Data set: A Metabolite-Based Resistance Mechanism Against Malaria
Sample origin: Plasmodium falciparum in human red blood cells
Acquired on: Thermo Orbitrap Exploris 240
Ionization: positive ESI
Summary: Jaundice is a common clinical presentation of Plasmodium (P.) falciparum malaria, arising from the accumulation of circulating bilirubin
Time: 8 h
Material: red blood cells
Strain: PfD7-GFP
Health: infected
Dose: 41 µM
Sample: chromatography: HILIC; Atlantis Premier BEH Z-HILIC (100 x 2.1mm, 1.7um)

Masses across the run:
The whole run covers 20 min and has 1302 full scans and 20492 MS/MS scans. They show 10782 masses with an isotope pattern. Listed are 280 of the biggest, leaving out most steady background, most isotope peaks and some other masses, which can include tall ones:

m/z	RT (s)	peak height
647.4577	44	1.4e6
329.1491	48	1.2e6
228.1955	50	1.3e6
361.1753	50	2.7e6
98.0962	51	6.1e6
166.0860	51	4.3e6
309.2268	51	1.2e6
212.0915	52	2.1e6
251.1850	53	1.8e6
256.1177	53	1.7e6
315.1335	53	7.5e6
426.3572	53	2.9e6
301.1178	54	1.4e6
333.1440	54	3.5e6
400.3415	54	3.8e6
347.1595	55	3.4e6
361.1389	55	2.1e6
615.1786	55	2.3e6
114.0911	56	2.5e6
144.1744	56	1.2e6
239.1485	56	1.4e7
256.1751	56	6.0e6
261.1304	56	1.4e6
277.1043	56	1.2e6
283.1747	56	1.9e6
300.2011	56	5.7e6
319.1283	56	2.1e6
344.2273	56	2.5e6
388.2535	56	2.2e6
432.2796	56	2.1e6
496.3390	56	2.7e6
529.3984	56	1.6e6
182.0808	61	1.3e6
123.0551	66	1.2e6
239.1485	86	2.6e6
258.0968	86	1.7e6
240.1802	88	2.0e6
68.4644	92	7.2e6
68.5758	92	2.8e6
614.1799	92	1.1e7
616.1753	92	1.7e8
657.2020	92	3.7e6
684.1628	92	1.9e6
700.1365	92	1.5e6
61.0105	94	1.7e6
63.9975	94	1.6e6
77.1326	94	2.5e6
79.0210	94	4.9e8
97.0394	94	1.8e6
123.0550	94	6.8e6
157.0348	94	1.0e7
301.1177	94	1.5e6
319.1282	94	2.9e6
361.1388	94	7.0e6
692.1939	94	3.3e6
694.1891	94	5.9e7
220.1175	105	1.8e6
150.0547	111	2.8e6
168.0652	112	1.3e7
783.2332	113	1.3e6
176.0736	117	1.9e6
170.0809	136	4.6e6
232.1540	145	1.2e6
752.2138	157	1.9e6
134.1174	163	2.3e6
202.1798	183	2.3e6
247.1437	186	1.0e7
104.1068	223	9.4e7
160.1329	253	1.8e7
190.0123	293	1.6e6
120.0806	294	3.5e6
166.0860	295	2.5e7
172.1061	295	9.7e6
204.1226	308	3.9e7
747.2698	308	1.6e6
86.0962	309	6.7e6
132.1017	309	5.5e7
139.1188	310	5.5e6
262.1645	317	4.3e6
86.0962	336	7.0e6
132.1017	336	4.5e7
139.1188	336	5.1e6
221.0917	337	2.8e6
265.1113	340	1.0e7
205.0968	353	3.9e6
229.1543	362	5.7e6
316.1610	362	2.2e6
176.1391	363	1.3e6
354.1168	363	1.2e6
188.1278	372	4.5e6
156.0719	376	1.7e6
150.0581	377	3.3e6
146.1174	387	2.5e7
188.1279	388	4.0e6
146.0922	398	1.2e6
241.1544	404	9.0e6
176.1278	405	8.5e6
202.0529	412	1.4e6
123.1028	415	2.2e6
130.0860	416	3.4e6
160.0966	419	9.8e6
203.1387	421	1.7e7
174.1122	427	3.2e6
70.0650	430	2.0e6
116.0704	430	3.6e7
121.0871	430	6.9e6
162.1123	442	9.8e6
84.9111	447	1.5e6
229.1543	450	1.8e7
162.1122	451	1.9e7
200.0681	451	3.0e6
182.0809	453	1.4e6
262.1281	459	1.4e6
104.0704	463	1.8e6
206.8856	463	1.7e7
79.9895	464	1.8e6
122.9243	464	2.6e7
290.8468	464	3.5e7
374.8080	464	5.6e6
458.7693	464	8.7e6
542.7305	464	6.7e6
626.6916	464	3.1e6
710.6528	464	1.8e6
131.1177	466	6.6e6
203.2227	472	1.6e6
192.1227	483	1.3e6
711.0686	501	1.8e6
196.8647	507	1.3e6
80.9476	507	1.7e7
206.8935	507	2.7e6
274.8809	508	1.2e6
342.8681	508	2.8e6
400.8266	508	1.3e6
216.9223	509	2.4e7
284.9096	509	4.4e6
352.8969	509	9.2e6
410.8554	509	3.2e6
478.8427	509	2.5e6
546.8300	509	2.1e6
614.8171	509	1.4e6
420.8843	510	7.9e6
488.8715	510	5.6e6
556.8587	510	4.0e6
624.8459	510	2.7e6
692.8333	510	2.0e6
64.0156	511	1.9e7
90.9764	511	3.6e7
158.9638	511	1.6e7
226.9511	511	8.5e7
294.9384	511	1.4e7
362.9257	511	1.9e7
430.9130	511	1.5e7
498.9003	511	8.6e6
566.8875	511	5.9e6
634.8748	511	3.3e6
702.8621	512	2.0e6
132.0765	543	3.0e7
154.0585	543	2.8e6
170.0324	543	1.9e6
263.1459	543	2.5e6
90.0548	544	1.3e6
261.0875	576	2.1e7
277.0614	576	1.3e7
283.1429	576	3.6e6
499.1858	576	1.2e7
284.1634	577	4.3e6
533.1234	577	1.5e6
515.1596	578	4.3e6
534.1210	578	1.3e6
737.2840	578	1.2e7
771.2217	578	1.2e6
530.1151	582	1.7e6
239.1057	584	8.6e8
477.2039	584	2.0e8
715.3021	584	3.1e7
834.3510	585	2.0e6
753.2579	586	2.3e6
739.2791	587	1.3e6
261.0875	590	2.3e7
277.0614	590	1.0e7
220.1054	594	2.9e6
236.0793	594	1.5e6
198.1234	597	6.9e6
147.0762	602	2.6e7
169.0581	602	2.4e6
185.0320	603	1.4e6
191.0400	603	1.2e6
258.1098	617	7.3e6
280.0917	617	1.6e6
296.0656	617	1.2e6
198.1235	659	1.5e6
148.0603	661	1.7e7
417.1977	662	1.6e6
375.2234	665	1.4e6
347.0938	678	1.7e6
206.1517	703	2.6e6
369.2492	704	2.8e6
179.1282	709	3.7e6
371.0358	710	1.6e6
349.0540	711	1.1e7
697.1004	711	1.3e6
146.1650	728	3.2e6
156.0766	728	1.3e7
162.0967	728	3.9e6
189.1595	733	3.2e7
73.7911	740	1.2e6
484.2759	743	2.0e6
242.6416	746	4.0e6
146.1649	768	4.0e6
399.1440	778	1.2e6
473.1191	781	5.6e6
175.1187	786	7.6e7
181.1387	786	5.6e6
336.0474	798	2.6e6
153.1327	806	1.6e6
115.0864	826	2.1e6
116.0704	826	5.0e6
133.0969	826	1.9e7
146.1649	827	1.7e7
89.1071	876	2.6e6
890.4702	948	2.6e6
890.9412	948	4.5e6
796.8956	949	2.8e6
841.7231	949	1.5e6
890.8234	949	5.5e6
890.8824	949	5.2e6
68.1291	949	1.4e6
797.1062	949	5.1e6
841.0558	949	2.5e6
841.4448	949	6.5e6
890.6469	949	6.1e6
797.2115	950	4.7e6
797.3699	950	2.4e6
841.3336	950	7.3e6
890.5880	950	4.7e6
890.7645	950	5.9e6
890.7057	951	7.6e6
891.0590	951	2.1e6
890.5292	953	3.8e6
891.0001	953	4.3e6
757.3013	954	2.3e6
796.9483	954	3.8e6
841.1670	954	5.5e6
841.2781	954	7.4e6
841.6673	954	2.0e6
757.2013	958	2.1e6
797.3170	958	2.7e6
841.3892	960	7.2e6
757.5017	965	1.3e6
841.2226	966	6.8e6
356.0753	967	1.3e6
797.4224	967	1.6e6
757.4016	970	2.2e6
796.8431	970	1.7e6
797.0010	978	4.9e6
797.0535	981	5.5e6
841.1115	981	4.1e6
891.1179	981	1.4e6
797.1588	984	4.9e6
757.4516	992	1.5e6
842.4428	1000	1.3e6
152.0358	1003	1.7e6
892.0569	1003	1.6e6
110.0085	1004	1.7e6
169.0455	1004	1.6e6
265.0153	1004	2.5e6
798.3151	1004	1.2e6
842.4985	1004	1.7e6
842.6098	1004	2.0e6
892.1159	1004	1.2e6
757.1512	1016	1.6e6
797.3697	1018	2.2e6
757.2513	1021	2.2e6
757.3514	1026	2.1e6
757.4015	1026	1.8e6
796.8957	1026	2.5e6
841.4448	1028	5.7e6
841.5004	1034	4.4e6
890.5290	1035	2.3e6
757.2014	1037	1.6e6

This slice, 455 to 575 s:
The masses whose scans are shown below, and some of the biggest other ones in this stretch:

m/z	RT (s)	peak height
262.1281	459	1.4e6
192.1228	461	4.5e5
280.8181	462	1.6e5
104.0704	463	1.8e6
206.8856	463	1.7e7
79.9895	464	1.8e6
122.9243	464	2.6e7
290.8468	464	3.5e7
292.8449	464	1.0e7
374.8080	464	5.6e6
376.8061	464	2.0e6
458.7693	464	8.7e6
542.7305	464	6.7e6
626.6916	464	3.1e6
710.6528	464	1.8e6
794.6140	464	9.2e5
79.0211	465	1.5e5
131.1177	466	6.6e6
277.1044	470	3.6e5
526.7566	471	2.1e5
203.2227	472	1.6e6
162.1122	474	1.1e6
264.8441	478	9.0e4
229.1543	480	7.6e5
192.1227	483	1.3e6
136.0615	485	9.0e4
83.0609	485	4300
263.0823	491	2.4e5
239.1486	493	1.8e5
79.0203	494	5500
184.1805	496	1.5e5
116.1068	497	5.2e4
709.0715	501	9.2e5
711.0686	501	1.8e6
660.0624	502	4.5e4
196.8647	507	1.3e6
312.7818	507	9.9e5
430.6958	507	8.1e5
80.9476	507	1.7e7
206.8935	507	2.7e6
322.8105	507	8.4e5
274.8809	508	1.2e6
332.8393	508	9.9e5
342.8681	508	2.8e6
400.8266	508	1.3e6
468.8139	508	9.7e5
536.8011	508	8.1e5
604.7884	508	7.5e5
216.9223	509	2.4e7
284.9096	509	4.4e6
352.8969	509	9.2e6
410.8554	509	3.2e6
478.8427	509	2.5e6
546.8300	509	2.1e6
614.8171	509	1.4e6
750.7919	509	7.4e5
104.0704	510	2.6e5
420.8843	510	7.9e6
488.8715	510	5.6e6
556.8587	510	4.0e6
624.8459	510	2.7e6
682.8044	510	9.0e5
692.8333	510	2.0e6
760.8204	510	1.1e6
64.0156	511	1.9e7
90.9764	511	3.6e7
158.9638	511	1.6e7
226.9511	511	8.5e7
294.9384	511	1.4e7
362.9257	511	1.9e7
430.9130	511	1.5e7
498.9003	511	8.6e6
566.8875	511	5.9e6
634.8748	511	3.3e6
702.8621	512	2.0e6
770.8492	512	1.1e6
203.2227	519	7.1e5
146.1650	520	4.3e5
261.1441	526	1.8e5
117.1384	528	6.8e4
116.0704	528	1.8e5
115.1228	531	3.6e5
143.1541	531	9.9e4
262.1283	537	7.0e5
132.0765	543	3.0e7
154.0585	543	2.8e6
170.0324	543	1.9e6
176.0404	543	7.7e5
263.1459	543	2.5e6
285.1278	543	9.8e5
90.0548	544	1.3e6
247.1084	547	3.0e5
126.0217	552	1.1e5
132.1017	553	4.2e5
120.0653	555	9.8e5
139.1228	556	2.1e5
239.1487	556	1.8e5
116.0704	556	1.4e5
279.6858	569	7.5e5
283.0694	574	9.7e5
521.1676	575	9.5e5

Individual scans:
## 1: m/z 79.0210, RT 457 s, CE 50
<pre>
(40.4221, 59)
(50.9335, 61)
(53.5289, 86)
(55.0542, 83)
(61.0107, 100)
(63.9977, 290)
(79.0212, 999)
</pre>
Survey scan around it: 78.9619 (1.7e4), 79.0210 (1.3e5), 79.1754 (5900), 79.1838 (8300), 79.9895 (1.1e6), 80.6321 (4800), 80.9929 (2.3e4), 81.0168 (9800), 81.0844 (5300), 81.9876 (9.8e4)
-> [M+H]+ of C2H6OS; a weak lead is Dimethyl sulfoxide, C[S+](C)[O-] or something close to it.
Candidates for C2H6OS [M+H]+, with the chance of each: 0.33 Dimethyl sulfoxide, C[S+](C)[O-]; 0.19 2-Mercaptoethanol, OCCS; 0.05 CC[SH]=O; 0.43 not listed
Fragment ions: 61.0107: C2H5S+ (H2O lost); 79.0212: C2H7OS+ (precursor)

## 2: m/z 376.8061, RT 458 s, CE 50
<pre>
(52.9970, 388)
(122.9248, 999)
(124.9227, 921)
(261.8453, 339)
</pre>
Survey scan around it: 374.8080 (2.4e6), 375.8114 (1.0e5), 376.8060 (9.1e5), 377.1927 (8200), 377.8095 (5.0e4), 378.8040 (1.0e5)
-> Reads as inorganic or metal-containing ion.

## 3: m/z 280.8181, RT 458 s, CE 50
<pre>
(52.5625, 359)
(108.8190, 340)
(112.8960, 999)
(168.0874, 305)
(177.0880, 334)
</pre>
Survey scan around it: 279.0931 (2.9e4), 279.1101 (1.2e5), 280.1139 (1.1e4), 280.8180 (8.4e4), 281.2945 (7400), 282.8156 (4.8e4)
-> Reads as inorganic or metal-containing ion. This scan alone may not settle the call.

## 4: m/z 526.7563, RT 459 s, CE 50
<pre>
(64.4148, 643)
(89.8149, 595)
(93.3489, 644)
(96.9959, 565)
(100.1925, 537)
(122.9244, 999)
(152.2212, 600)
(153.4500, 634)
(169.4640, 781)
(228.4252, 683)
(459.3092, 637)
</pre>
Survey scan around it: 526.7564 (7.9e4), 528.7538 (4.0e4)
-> Reads as inorganic or metal-containing ion. This scan alone may not settle the call.

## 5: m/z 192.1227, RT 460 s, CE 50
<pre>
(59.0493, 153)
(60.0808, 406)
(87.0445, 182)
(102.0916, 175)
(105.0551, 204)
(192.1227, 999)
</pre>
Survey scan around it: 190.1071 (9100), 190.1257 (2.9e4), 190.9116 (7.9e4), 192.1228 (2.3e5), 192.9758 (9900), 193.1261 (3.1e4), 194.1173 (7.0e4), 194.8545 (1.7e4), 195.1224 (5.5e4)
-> Likely formula C8H17NO4 ([M+H]+, ion C8H18NO4+).
Candidates for C8H18NO4 [M]+, with the chance of each: 0.10 (3-carboxy-1,1-dihydroxy-2-methylpropyl)-trimethylazanium, CC(CC(=O)O)C(O)(O)[N+](C)(C)C; 0.90 not listed
Fragment ions: 59.0493: C3H7O+; 60.0808: C3H10N+; 87.0445: C4H7O2+; 102.0916: C5H12NO+ (C3H6O3 lost); 105.0551: C4H9O3+ (C4H9NO lost); 192.1227: C8H18NO4+ (precursor)

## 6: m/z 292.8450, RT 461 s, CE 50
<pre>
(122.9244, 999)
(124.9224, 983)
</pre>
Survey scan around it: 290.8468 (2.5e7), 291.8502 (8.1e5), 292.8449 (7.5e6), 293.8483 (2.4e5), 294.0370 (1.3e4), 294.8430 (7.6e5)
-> Reads as inorganic or metal-containing ion. This scan alone may not settle the call.

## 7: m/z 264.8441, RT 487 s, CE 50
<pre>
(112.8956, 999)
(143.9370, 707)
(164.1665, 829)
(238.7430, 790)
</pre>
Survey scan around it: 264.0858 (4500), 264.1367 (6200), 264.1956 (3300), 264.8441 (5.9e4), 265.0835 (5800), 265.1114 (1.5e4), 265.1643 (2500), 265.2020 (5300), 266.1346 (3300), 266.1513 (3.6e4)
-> Reads as inorganic or metal-containing ion.

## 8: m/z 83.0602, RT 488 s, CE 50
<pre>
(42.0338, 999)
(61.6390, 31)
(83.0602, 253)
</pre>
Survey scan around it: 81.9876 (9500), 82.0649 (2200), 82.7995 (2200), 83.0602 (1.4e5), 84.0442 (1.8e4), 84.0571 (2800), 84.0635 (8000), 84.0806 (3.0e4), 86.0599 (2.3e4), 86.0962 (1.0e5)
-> Ion formula C4H7N2+; adduct and structure open. This scan alone may not settle the call.
Fragment ions: 42.0338: C2H4N+ (C2H3N lost); 83.0602: C4H7N2+ (precursor)

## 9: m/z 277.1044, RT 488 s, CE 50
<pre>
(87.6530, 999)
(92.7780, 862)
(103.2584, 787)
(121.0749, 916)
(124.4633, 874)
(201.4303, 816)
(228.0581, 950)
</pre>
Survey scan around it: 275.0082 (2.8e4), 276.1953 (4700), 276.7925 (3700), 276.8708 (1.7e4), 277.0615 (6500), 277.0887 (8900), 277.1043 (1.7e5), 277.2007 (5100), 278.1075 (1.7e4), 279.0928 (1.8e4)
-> Ion formula probably C10H22KO6+. Another ion of the same compound would help confirm this. Much of the strong signal is not assigned to this ion.

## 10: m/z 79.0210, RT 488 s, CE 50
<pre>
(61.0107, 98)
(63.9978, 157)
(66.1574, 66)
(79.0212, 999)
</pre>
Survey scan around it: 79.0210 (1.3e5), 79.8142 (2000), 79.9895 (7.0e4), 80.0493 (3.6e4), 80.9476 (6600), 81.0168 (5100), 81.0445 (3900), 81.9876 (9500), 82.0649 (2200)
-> [M+H]+ of C2H6OS, probably Dimethyl sulfoxide, C[S+](C)[O-].
Candidates for C2H6OS [M+H]+, with the chance of each: 0.90 Dimethyl sulfoxide, C[S+](C)[O-]; 0.10 not listed
Fragment ions: 61.0107: C2H5S+ (H2O lost); 79.0212: C2H7OS+ (precursor)

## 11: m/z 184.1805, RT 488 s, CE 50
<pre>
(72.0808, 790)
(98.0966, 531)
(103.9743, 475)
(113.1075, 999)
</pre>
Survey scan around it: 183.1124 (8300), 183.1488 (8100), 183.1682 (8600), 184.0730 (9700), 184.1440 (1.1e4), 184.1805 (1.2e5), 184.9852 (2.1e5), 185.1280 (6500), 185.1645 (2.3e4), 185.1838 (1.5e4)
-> Likely formula C10H21N3 ([M+H]+, ion C10H22N3+).
Candidates for C10H21N3 [M+H]+, with the chance of each: 0.15 N-(2-piperazin-2-ylethyl)butan-2-imine, CCC(C)=NCCC1CNCCN1; 0.03 1-(2-pyrrolidin-1-ylethyl)piperazine, C1CCN(CCN2CCNCC2)C1; 0.82 not listed
Fragment ions: 72.0808: C4H10N+; 98.0966: C6H12N+ (C4H10N2 lost); 113.1075: C6H13N2+ (C4H9N lost)

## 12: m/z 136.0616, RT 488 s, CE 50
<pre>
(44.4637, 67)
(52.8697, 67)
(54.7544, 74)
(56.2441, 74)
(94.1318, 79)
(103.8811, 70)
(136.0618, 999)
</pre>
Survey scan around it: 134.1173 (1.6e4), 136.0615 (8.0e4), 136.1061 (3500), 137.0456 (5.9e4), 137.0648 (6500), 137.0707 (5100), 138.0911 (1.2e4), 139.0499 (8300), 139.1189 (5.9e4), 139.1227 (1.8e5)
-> Ion formula C5H6N5+; adduct and structure open. This scan alone may not settle the call.

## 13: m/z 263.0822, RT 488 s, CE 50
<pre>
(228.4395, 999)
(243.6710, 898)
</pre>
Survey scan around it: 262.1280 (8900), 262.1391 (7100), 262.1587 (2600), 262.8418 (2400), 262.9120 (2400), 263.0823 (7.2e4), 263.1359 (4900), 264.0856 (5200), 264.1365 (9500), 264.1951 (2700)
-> Ion formula probably C8H20KN2O3S+. Another ion of the same compound would help confirm this. Much of the strong signal is not assigned to this ion.

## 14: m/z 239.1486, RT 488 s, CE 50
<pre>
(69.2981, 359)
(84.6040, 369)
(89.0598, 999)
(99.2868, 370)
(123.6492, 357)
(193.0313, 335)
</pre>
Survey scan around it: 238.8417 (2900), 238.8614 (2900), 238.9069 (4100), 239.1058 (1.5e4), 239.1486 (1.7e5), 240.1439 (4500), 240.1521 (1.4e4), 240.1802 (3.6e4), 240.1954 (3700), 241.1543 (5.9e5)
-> Ion formula C10H23O6+; adduct and structure open. This scan alone may not settle the call. Much of the strong signal is not assigned to this ion.

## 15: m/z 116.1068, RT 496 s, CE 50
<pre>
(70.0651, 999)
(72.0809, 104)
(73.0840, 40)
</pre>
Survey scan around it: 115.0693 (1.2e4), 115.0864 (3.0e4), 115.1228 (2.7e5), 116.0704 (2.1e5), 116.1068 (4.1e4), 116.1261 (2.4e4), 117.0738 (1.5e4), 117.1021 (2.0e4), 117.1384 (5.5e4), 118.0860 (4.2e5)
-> Ion formula C6H14NO+; adduct and structure open.
Fragment ions: 70.0651: C4H8N+ (C2H6O lost); 72.0809: C4H10N+ (C2H4O lost)

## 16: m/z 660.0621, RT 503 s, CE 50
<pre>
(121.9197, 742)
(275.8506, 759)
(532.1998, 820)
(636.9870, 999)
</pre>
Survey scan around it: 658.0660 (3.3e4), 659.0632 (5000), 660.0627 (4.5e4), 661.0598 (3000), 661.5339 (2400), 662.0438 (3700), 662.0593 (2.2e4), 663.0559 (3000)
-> Reads as inorganic or metal-containing ion.

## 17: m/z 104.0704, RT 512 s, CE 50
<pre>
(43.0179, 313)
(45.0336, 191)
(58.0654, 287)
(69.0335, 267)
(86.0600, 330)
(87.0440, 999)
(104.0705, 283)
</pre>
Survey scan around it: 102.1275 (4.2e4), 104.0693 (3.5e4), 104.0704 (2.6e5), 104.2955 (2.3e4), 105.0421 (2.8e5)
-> Neutral formula C4H9NO2 ([M+H]+); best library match gamma-Aminobutyric acid, SMILES NCCCC(=O)O. Class: Organic acids and derivatives / Carboxylic acids and derivatives.
Fragment ions: 43.0179: C2H3O+ (C2H7NO lost); 45.0336: C2H5O+ (C2H5NO lost); 58.0654: C3H8N+ (CH2O2 lost); 69.0335: C4H5O+ (H2O + NH3 lost); 86.0600: C4H8NO+ (H2O lost); 87.0440: C4H7O2+ (NH3 lost); 104.0705: C4H10NO2+ (precursor)

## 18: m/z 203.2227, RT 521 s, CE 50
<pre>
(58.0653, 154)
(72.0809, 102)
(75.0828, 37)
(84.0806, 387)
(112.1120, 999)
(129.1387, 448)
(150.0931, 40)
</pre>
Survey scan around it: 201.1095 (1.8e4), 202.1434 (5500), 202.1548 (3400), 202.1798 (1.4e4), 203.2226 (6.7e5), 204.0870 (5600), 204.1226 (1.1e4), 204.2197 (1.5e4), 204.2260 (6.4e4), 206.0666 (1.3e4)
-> Neutral formula C10H26N4 ([M+H]+); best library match Spermine, SMILES NCCCNCCCCNCCCN.
Fragment ions: 58.0653: C3H8N+; 72.0809: C4H10N+; 84.0806: C5H10N+; 129.1387: C7H17N2+ (*CCCCNCCCN)

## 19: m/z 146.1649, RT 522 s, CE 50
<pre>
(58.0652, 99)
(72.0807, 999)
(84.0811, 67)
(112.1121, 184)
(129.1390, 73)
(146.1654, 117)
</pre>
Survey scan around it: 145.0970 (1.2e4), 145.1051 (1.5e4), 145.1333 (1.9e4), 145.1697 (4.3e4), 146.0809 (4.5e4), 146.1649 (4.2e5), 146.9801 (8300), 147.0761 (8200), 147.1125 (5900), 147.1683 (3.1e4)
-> [M+H]+, C7H19N3, NCCCCNCCCN, spermidine [level 2]. Compound class: Organic nitrogen compounds > Organonitrogen compounds.
Fragment ions: 58.0652: C3H8N+ (C4H12N2 lost); 72.0807: C4H10N+ (*CCCCN); 129.1390: C7H17N2+ (NH3 lost); 146.1654: C7H20N3+ (precursor)

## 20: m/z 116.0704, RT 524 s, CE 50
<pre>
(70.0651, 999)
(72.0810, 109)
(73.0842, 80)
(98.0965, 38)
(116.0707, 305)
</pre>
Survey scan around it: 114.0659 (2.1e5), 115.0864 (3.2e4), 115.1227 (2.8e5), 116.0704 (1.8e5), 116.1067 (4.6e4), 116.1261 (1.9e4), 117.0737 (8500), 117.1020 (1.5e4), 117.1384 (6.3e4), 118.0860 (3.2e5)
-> Best structure, with high confidence: Proline, O=C(O)C1CCCN1 (C5H9NO2, [M+H]+). Likely class: Carboxylic acids and derivatives.
Candidates for C5H9NO2 [M+H]+, with the chance of each: 0.96 Proline, O=C(O)C1CCCN1; 0.04 not listed
Fragment ions: 70.0651: C4H8N+ pyrrolinium (proline/pyrrolidine immonium); 72.0810: C4H10N+ (CO2 lost); 116.0707: C5H10NO2+ (precursor)

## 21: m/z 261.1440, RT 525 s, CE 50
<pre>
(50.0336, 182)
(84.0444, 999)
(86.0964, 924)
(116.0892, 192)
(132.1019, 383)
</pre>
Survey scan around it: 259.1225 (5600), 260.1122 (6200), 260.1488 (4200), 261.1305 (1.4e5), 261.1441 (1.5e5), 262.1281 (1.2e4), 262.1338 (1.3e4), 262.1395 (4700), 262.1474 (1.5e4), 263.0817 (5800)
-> Likely formula C11H20N2O5 ([M+H]+, ion C11H21N2O5+).
Candidates for C11H20N2O5 [M+H]+, with the chance of each: 0.19 gamma-Glutamylleucine, CC(C)CC(NC(=O)CCC(N)C(=O)O)C(=O)O; 0.11 gamma-Glu-Ile, CCC(C)C(NC(=O)CCC(N)C(=O)O)C(=O)O; 0.09 Glu-Leu, CC(C)CC(NC(=O)C(N)CCC(=O)O)C(=O)O; 0.61 not listed
Fragment ions: 84.0444: C4H6NO+; 86.0964: C5H12N+; 132.1019: C6H14NO2+

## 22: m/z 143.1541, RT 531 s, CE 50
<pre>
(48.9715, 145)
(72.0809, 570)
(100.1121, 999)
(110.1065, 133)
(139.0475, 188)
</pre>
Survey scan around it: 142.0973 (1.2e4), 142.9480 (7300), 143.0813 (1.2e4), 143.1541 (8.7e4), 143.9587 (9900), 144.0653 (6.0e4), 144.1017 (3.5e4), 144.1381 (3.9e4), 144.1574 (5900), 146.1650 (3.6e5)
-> Ion formula C8H19N2+; adduct and structure open.
Fragment ions: 72.0809: C4H10N+ (C4H9N lost); 100.1121: C6H14N+ (C2H5N lost)

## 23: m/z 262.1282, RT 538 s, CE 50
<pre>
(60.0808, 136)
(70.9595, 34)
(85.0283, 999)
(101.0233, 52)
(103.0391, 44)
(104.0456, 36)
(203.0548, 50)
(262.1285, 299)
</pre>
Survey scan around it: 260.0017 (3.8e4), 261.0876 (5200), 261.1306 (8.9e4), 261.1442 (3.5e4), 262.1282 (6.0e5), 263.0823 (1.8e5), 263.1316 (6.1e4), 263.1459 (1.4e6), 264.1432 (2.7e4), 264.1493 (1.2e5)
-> Lipid CAR 4:1;O2 (C11H19NO6, [M+H]+), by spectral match. Belongs to acylcarnitine.
Fragment ions: 60.0808: C3H10N+; 85.0283: C4H5O2+; 101.0233: C4H5O3+; 103.0391: C4H7O3+; 203.0548: C8H11O6+ (C3H9N lost); 262.1285: C11H20NO6+ (precursor)

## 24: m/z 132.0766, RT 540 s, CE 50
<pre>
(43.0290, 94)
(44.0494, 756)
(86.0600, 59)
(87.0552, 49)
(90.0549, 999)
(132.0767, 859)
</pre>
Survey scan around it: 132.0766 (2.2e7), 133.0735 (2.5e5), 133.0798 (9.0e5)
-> Creatine, C4H9N3O2, [M+H]+, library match (level 2). SMILES CN(CC(=O)O)C(=N)N.
Fragment ions: 44.0494: C2H6N+ (C2H4N2O2 lost); 87.0552: C3H7N2O+ (CH3NO lost); 90.0549: C3H8NO2+ (CH2N2 lost); 132.0767: C4H10N3O2+ (precursor)

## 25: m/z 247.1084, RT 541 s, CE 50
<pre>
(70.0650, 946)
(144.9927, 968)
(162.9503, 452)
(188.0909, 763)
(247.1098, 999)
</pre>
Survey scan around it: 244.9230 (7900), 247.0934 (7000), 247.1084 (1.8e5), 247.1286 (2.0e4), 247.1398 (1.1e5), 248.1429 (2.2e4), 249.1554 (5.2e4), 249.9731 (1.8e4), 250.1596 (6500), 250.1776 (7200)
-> Ion formula C8H20N2NaO3S+; adduct and structure open. Likely class: Organic sulfonic acids and derivatives. Another ion of the same compound would help confirm this.
Fragment ions: 70.0650: C4H8N+; 144.9927: C3H6NaO3S+; 247.1098: C8H20N2NaO3S+ (precursor)

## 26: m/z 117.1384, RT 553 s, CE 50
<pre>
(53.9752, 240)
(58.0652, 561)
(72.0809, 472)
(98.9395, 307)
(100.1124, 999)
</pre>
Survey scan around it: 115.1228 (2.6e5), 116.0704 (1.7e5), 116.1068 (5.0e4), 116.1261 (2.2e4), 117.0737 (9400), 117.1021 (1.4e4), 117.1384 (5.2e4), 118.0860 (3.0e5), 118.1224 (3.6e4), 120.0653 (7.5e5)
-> Likely formula C6H16N2 ([M+H]+, ion C6H17N2+). Likely class: Organonitrogen compounds.
Fragment ions: 58.0652: C3H8N+ (C3H9N lost); 72.0809: C4H10N+ (C2H7N lost); 100.1124: C6H14N+ (NH3 lost)

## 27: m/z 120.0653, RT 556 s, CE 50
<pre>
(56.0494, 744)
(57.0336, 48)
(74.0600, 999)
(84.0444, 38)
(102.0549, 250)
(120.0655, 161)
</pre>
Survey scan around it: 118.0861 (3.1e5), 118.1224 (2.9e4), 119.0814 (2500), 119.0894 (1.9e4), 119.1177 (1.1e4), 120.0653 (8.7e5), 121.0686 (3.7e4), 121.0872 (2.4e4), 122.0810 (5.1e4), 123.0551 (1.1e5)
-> Likely formula C4H9NO3 ([M+H]+, ion C4H10NO3+).
Candidates for C4H9NO3 [M+H]+, with the chance of each: 0.16 threonine, CC(O)C(N)C(=O)O; 0.84 not listed
Fragment ions: 56.0494: C3H6N+ (CH2O2 + H2O lost); 57.0336: C3H5O+ (CH5NO2 lost); 74.0600: C3H8NO+ (CH2O2 lost); 102.0549: C4H8NO2+ (H2O lost); 120.0655: C4H10NO3+ (precursor)

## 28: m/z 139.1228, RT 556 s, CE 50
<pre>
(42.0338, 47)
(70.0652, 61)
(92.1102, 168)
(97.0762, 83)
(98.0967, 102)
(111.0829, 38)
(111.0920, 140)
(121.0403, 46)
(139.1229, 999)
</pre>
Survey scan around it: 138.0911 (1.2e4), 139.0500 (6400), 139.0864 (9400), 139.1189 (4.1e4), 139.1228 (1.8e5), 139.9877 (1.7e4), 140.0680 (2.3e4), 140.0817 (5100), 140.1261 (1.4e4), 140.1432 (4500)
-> Ion formula C8H15N2+; adduct and structure open.
Fragment ions: 42.0338: C2H4N+ (C6H11N lost); 70.0652: C4H8N+ (C4H7N lost); 97.0762: C5H9N2+ (C3H6 lost); 98.0967: C6H12N+ (C2H3N lost); 111.0920: C6H11N2+ (C2H4 lost); 139.1229: C8H15N2+ (precursor)

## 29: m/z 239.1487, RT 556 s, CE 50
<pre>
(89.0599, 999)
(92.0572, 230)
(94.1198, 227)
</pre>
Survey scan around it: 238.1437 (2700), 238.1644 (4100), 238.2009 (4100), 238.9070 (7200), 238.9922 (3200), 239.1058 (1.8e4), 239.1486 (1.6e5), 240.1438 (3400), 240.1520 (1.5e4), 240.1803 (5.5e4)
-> Likely formula C10H22O6 ([M+H]+, ion C10H23O6+).
Candidates for C10H22O6 [M+H]+, with the chance of each: 0.49 pentaethylene glycol, OCCOCCOCCOCCOCCO; 0.51 not listed
Fragment ions: 89.0599: C4H9O2+

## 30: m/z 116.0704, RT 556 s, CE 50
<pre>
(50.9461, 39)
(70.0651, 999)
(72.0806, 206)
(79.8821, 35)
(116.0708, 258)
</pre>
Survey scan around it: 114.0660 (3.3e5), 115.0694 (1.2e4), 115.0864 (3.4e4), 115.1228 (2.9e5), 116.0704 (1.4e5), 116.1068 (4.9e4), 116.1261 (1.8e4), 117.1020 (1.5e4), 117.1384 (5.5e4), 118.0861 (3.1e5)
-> Likely formula C5H9NO2 ([M+H]+, ion C5H10NO2+). Likely class: Carboxylic acids and derivatives.
Candidates for C5H9NO2 [M+H]+, with the chance of each: 0.37 Proline, O=C(O)C1CCCN1; 0.03 3-amino-4,4-dimethyloxetan-2-one, CC1(C)OC(=O)C1N; 0.60 not listed
Fragment ions: 70.0651: C4H8N+ (CH2O2 lost); 72.0806: C4H10N+ (CO2 lost); 116.0708: C5H10NO2+ (precursor)

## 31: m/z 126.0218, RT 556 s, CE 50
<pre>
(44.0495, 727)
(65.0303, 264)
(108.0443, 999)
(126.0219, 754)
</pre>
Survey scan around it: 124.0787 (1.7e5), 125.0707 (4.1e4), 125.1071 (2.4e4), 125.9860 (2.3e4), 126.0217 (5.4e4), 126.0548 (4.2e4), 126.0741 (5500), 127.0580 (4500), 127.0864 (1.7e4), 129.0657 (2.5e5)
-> Ion formula C2H8NO3S+; adduct and structure open. This scan alone may not settle the call. The spectrum may be mixed.

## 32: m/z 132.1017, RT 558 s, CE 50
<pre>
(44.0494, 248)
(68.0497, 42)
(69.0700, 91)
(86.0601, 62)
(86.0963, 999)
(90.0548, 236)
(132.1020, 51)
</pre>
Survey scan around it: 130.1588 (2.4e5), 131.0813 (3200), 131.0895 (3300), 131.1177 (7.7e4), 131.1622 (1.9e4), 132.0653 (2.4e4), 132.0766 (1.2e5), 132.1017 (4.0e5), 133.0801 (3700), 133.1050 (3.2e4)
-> Likely Leucine, CC(C)CC(N)C(=O)O or a close isomer (C6H13NO2, [M+H]+).
Fragment ions: 44.0494: C2H6N+ (C4H8O2 lost); 68.0497: C4H6N+; 69.0700: C5H9+ (CH5NO2 lost); 86.0601: C4H8NO+ (C2H6O lost); 86.0963: C5H12N+ (CH2O2 lost); 90.0548: C3H8NO2+ (C3H6 lost); 132.1020: C6H14NO2+ (precursor)

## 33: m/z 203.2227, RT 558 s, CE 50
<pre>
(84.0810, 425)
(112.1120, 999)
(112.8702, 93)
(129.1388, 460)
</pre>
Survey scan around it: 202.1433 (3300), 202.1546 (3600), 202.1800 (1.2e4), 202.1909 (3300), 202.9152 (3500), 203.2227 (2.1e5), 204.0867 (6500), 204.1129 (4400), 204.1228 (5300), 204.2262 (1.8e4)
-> [M+H]+ of C10H26N4, probably Spermine, NCCCNCCCCNCCCN. Much of the strong signal is not assigned to this ion.

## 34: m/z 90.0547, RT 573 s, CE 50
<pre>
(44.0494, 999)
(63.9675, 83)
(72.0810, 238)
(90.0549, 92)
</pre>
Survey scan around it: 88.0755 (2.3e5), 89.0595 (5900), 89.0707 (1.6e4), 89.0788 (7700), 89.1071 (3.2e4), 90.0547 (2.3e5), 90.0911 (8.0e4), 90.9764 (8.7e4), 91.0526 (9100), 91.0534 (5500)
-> This mass peaks at the same time as that of scan 24, which has this ion among its fragments, so it may be a piece broken off in the ion source. From this scan alone: Ion formula C3H8NO2+; adduct and structure open. Possibly formed in the source.
Fragment ions: 44.0494: C2H6N+ (CH2O2 lost); 90.0549: C3H8NO2+ (precursor)

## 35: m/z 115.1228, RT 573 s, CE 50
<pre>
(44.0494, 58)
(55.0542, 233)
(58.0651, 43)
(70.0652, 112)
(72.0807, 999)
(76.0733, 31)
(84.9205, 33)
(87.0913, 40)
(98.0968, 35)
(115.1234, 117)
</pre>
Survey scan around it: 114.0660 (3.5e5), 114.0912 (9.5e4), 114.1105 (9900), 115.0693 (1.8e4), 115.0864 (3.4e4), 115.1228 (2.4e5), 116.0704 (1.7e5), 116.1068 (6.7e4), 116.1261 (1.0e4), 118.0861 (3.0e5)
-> Likely formula C6H14N2 ([M+H]+, ion C6H15N2+).
Candidates for C6H14N2 [M+H]+, with the chance of each: 0.05 2,4,5-trimethylimidazolidine, CC1NC(C)C(C)N1; 0.04 2-methyl-1,3-diazepane, CC1NCCCCN1; 0.04 N'-ethenylbutane-1,4-diamine, C=CNCCCCN; 0.03 2-(aziridin-1-yl)-2-methylpropan-1-amine, CC(C)(CN)N1CC1; 0.84 not listed
Fragment ions: 44.0494: C2H6N+ (C4H9N lost); 55.0542: C4H7+ (C2H8N2 lost); 58.0651: C3H8N+ (C3H7N lost); 70.0652: C4H8N+ (C2H7N lost); 72.0807: C4H10N+ (C2H5N lost); 115.1234: C6H15N2+ (precursor)

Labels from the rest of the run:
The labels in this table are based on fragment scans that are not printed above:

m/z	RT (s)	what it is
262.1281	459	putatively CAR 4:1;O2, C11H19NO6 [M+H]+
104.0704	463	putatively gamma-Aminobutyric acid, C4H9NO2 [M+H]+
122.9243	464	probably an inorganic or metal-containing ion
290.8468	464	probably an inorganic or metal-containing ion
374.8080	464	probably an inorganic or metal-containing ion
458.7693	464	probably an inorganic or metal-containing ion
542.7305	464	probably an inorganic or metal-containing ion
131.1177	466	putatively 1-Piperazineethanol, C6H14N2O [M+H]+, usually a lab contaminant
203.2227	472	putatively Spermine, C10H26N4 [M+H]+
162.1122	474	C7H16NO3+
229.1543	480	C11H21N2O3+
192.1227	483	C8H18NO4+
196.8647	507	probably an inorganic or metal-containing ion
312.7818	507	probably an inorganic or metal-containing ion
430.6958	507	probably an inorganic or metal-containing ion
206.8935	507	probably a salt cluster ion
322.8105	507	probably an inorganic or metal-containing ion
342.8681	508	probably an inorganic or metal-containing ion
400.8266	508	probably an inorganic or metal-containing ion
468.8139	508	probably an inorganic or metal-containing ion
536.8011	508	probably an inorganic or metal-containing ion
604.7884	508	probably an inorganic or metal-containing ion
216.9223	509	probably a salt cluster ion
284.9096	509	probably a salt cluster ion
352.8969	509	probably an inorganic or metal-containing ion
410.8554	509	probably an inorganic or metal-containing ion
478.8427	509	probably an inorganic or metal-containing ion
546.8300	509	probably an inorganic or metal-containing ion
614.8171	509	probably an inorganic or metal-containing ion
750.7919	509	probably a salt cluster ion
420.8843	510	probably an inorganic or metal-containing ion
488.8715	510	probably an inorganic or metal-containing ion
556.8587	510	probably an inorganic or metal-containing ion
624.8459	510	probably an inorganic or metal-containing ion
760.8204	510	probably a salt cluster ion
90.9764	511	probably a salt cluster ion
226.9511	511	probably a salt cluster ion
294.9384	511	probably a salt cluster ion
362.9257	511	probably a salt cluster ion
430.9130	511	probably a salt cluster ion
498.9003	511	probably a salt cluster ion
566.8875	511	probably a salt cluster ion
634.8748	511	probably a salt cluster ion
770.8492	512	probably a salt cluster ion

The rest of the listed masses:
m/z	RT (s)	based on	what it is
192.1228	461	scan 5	probably C8H17NO4 [M+H]+
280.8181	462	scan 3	probably an inorganic or metal-containing ion
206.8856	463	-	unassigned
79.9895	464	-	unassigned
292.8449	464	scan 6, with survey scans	probably an isotope peak of 290.8468
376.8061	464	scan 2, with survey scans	probably an isotope peak of 374.8080
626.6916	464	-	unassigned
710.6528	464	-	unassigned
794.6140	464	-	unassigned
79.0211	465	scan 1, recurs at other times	tentatively Dimethyl sulfoxide or an isomer, C2H6OS [M+H]+, usually a lab contaminant (perhaps background, or a peak's tail)
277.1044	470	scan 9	tentatively C10H22KO6+ (the spectrum may be mixed)
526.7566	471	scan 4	probably an inorganic or metal-containing ion
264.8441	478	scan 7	probably an inorganic or metal-containing ion
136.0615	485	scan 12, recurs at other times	probably C5H6N5+ (perhaps background, or a peak's tail)
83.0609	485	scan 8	probably C4H7N2+
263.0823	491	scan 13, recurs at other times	tentatively C8H20KN2O3S+ (the spectrum may be mixed) (perhaps background, or a peak's tail)
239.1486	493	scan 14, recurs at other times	probably C10H23O6+ (the spectrum may be mixed) (perhaps background, or a peak's tail)
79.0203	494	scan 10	likely Dimethyl sulfoxide, C2H6OS [M+H]+, usually a lab contaminant
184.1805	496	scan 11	probably C10H21N3 [M+H]+
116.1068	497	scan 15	C6H14NO+
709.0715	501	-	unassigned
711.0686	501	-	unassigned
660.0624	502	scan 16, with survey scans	probably an isotope peak of 658.0659
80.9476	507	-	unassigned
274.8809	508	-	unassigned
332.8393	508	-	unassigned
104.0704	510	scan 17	putatively gamma-Aminobutyric acid, C4H9NO2 [M+H]+
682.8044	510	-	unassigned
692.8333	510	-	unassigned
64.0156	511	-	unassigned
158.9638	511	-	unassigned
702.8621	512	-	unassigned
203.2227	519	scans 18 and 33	putatively Spermine, C10H26N4 [M+H]+
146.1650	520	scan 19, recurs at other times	putatively spermidine, C7H19N3 [M+H]+ (perhaps background, or a peak's tail)
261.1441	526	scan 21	probably C11H20N2O5 [M+H]+
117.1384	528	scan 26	probably C6H16N2 [M+H]+
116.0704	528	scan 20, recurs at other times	Proline, C5H9NO2 [M+H]+ (perhaps background, or a peak's tail)
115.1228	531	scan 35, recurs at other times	probably C6H14N2 [M+H]+ (perhaps background, or a peak's tail)
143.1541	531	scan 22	C8H19N2+
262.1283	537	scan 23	putatively CAR 4:1;O2, C11H19NO6 [M+H]+
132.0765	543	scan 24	putatively Creatine, C4H9N3O2 [M+H]+
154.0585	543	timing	probably [M+Na]+ of the molecule that gives 132.0765 (putatively Creatine)
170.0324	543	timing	probably [M+K]+ of the molecule that gives 132.0765 (putatively Creatine)
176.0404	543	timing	probably [M+2Na-H]+ of the molecule that gives 132.0765 (putatively Creatine)
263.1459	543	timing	probably [2M+H]+ of the molecule that gives 132.0765 (putatively Creatine)
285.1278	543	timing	probably [2M+Na]+ of the molecule that gives 132.0765 (putatively Creatine)
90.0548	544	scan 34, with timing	C3H8NO2+, probably an in-source fragment of the molecule that gives 132.0765 (putatively Creatine)
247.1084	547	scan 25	probably C8H20N2NaO3S+
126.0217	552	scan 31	probably C2H8NO3S+ (the spectrum may be mixed)
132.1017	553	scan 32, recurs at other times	likely Leucine or an isomer, C6H13NO2 [M+H]+ (perhaps background, or a peak's tail)
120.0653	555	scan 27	probably C4H9NO3 [M+H]+
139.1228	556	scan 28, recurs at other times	C8H15N2+ (perhaps background, or a peak's tail)
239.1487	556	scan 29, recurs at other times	probably C10H22O6 [M+H]+ (perhaps background, or a peak's tail)
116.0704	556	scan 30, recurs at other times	probably C5H9NO2 [M+H]+ (perhaps background, or a peak's tail)
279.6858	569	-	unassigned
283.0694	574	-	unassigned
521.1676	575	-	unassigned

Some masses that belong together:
- At 543 s, 7 masses probably come from one molecule, putatively Creatine (C4H9N3O2): 132.0765 [M+H]+, 154.0585 [M+Na]+, 170.0324 [M+K]+, 176.0404 [M+2Na-H]+, 263.1459 [2M+H]+, 285.1278 [2M+Na]+ and 90.0548 fragment.